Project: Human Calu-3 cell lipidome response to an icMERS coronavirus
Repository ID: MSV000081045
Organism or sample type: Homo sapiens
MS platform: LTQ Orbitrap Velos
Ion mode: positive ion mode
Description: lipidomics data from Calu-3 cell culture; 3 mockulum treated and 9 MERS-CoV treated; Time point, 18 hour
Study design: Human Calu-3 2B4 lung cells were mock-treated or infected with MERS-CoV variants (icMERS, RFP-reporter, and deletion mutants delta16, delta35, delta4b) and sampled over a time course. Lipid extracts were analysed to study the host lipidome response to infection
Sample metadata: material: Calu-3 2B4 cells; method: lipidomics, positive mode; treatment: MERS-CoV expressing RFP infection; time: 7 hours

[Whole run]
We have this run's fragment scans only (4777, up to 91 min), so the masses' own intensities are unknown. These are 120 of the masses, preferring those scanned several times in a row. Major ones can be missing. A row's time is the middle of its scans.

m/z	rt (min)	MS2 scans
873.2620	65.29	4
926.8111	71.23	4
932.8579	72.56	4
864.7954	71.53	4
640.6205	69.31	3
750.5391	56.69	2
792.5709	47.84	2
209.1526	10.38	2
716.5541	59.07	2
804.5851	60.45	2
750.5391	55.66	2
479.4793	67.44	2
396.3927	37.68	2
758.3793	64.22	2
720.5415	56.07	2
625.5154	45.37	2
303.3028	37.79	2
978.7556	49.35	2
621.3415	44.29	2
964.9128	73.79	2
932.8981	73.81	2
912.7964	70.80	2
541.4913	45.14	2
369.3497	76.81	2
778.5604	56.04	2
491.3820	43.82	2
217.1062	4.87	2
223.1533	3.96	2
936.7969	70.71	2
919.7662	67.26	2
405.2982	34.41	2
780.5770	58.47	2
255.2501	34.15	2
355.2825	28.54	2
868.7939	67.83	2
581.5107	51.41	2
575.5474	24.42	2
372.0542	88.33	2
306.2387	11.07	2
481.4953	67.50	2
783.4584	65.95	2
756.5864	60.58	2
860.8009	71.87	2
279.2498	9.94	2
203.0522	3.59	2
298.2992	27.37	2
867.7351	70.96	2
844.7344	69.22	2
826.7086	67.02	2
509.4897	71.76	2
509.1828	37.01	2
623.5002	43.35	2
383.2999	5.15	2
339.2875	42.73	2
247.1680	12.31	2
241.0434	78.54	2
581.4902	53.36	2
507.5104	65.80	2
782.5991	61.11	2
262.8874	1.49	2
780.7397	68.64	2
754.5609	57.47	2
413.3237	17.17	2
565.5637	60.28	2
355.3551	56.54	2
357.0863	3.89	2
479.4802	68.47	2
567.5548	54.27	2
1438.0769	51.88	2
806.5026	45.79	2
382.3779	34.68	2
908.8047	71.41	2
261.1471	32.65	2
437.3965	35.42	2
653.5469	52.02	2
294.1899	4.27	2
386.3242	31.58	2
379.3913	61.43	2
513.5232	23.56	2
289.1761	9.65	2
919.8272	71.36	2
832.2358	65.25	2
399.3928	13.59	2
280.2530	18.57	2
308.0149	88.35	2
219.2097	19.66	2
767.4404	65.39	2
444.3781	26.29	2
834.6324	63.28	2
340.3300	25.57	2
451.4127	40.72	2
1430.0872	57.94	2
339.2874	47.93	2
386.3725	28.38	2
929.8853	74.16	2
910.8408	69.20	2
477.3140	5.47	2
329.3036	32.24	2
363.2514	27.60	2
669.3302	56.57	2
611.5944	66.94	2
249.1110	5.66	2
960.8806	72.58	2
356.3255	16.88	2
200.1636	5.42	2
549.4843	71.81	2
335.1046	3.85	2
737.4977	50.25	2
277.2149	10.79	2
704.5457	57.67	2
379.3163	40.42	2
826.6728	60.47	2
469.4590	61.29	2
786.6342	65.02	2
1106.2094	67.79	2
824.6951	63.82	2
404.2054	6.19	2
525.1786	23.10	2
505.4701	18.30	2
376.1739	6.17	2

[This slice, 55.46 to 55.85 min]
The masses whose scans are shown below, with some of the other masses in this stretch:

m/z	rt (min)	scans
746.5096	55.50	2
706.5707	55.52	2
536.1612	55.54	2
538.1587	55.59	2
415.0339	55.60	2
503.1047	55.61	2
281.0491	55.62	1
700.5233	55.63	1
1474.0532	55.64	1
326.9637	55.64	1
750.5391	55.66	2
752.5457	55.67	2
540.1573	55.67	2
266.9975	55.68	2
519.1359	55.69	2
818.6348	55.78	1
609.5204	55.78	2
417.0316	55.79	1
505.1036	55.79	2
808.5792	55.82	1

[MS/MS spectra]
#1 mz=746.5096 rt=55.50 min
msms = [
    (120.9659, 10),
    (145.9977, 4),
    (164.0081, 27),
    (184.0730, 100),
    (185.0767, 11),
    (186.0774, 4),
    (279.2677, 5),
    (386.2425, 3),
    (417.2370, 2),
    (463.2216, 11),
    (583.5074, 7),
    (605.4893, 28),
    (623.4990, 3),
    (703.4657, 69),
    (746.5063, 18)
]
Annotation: Best ion formula, uncertain: C41H74NNaO7P+. Likely class: Glycerophospholipids.
Peak assignments: 145.9977 C2H6NNaO3P+ | 164.0081 C2H8NNaO4P+ | 279.2677 C19H35O+ | 463.2216 C23H37NaO6P+ | 605.4893 C39H66NaO3+ | 703.4657 C39H69NaO7P+ | 746.5063 precursor

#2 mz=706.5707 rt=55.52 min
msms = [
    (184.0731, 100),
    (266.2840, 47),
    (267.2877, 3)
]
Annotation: Lipid: PC O-31:0 (C39H80NO7P, [M+H]+).
Peak assignments: 184.0731 C5H15NO4P+ | 266.2840 C18H36N+

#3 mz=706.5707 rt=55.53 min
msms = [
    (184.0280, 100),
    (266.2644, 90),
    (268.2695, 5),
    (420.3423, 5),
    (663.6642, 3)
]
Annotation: Best ion formula, uncertain: C39H81NO7P+. A better scan would help confirm this.
Peak assignments: 184.0280 C8H9O3P+•

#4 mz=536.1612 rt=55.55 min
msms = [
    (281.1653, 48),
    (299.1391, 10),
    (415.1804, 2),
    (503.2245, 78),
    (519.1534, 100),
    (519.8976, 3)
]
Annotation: Reads as siloxane background ion. A better scan would help confirm this.

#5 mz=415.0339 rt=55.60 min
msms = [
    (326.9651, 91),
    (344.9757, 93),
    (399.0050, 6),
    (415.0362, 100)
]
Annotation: Reads as inorganic or metal-containing ion.

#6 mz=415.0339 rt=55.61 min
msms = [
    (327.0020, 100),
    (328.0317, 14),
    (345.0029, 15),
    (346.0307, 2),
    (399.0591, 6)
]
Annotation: Reads as inorganic or metal-containing ion. A better scan would help confirm this.

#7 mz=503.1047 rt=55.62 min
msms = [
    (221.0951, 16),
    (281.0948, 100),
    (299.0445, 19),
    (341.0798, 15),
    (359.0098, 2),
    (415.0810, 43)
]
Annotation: Reads as siloxane background ion. A better scan would help confirm this.

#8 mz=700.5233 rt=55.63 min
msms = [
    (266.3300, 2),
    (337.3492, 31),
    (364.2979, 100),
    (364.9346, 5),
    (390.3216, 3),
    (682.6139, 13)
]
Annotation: Best ion formula, uncertain: C39H75NO7P+.

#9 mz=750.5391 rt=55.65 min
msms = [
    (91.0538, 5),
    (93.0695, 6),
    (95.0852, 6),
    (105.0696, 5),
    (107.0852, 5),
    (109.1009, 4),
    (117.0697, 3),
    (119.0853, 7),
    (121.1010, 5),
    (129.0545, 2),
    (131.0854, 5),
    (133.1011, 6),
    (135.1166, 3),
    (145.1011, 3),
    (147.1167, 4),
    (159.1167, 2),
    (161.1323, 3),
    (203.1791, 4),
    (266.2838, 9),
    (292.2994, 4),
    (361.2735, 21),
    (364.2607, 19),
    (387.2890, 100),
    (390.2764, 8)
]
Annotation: Composition C43H77NO7P+; not identified further. Likely class: Glycerophospholipids.
Peak assignments: 91.0538 C7H7+ | 93.0695 C7H9+ | 95.0852 C7H11+ | 105.0696 C8H9+ | 107.0852 C8H11+ | 119.0853 C9H11+ | 121.1010 C9H13+ | 131.0854 C10H11+ | 133.1011 C10H13+ | 203.1791 C15H23+ | 266.2838 C18H36N+ | 361.2735 C23H37O3+ | 364.2607 C18H39NO4P+ | 387.2890 C25H39O3+ | 390.2764 C20H41NO4P+

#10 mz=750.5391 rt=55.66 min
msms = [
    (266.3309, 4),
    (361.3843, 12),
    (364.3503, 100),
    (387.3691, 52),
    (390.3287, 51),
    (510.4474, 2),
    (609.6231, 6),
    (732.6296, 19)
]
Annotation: Composition C43H77NO7P+; not identified further. A better scan would help confirm this. Much of the strong signal is not assigned to this ion.

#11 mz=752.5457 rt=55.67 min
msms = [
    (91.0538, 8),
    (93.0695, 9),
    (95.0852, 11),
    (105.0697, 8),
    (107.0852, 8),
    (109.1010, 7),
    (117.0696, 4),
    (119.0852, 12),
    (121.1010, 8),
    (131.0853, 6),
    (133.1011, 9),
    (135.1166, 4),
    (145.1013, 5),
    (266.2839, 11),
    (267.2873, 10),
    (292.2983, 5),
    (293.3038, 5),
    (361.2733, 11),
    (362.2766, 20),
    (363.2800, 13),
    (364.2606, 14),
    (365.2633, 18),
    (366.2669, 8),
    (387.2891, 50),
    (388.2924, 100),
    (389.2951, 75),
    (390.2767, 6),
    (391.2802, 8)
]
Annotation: Small ions: 145.1013 C11H13+, 133.1011 C10H13+, 131.0853 C10H11+, 121.1010 C9H13+, 119.0852 C9H11+, 109.1010 C8H13+, 107.0852 C8H11+, 105.0697 C8H9+, 95.0852 C7H11+, 93.0695 C7H9+, 91.0538 C7H7+.

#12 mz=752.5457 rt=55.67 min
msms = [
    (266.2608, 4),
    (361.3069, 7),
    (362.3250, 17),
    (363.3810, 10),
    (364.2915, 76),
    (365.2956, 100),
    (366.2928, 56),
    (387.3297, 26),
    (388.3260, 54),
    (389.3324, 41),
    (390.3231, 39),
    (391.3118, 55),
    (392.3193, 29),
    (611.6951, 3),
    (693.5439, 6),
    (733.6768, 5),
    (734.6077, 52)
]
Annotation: Tentatively the lipid PE 38:4 (C43H78NO8P, [M+H-H2O]+). The selected precursor is its M+2 isotope peak.

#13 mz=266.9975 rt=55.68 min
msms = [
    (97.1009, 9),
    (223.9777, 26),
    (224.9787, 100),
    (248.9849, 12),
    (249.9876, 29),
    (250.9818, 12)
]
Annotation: Reads as inorganic or metal-containing ion. A better scan would help confirm this.

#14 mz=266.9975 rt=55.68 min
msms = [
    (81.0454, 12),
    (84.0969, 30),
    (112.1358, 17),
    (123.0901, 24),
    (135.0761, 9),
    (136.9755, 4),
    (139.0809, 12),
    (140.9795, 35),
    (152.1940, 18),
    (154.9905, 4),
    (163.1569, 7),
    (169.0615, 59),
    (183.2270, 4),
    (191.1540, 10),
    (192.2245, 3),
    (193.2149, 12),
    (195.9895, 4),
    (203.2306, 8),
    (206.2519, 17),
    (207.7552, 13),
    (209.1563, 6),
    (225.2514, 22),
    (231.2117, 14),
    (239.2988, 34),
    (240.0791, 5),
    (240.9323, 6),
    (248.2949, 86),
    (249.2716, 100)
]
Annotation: Reads as inorganic or metal-containing ion. A better scan would help confirm this.

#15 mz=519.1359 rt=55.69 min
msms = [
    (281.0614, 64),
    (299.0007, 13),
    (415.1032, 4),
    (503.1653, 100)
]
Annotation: Reads as siloxane background ion. A better scan would help confirm this.

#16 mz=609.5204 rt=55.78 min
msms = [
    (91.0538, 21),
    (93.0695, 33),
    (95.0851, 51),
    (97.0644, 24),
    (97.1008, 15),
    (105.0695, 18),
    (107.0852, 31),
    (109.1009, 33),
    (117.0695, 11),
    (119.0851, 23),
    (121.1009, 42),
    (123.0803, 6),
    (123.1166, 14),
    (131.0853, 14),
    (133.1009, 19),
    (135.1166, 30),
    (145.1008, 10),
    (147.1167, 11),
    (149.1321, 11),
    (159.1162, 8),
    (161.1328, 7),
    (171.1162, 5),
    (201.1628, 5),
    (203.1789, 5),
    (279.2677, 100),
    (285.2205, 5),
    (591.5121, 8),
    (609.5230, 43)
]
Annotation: Formula C41H68O3 ([M+H]+), rings plus double bonds: 8. No structure assigned.
Peak assignments: 91.0538 C7H7+ | 93.0695 C7H9+ | 95.0851 C7H11+ | 97.0644 C6H9O+ | 97.1008 C7H13+ | 105.0695 C8H9+ | 107.0852 C8H11+ | 109.1009 C8H13+ | 117.0695 C9H9+ | 119.0851 C9H11+ | 121.1009 C9H13+ | 123.0803 C8H11O+ | 123.1166 C9H15+ | 131.0853 C10H11+ | 133.1009 C10H13+ | 135.1166 C10H15+ | 145.1008 C11H13+ | 147.1167 C11H15+ | 149.1321 C11H17+ | 159.1162 C12H15+ | 161.1328 C12H17+ | 171.1162 C13H15+ | 201.1628 C15H21+ | 203.1789 C15H23+ | 279.2677 C19H35O+ | 285.2205 C20H29O+ | 591.5121 C41H67O2+ | 609.5230 precursor

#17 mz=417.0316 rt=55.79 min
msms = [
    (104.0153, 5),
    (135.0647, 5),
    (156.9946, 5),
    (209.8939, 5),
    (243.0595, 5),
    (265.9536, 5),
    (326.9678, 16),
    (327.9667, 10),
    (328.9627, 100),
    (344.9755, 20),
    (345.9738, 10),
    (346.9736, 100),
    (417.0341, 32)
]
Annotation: Reads as inorganic or metal-containing ion.

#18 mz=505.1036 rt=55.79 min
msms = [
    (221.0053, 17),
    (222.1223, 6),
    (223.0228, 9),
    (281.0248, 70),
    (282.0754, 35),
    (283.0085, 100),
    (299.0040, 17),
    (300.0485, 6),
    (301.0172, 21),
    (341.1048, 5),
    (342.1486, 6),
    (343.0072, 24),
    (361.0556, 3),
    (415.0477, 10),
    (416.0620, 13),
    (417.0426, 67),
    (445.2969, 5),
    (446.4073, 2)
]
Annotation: Reads as siloxane background ion. A better scan would help confirm this.

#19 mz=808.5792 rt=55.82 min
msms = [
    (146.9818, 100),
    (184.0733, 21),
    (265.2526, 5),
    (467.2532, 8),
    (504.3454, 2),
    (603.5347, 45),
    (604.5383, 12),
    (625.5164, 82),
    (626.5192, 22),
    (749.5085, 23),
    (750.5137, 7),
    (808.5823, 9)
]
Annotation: Composition C44H84NNaO8P+; not identified further. Likely class: Glycerophospholipids.
Peak assignments: 146.9818 C2H5NaO4P+ | 265.2526 C18H33O+ | 467.2532 C23H41NaO6P+ | 603.5347 C39H71O4+ | 749.5085 C41H75NaO8P+ | 808.5823 precursor

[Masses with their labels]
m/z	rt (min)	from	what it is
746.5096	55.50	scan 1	tentatively C41H74NNaO7P+
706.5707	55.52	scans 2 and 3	PC O-31:0, C39H80NO7P [M+H]+
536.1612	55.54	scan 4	probably a siloxane background ion
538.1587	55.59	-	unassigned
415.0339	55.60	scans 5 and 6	probably an inorganic or metal-containing ion
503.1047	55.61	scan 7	probably a siloxane background ion
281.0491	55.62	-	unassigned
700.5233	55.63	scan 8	tentatively C39H75NO7P+
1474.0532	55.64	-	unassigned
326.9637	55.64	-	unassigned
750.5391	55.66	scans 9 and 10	C43H77NO7P+
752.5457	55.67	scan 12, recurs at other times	perhaps an isotope peak of C43H77NO7P+ (perhaps background, or a peak's tail)
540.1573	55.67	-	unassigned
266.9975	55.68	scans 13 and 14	probably an inorganic or metal-containing ion
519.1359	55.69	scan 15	probably a siloxane background ion
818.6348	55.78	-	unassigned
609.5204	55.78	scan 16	probably C41H68O3 [M+H]+
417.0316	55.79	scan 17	probably an inorganic or metal-containing ion
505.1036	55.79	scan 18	probably a siloxane background ion
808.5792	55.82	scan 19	C44H84NNaO8P+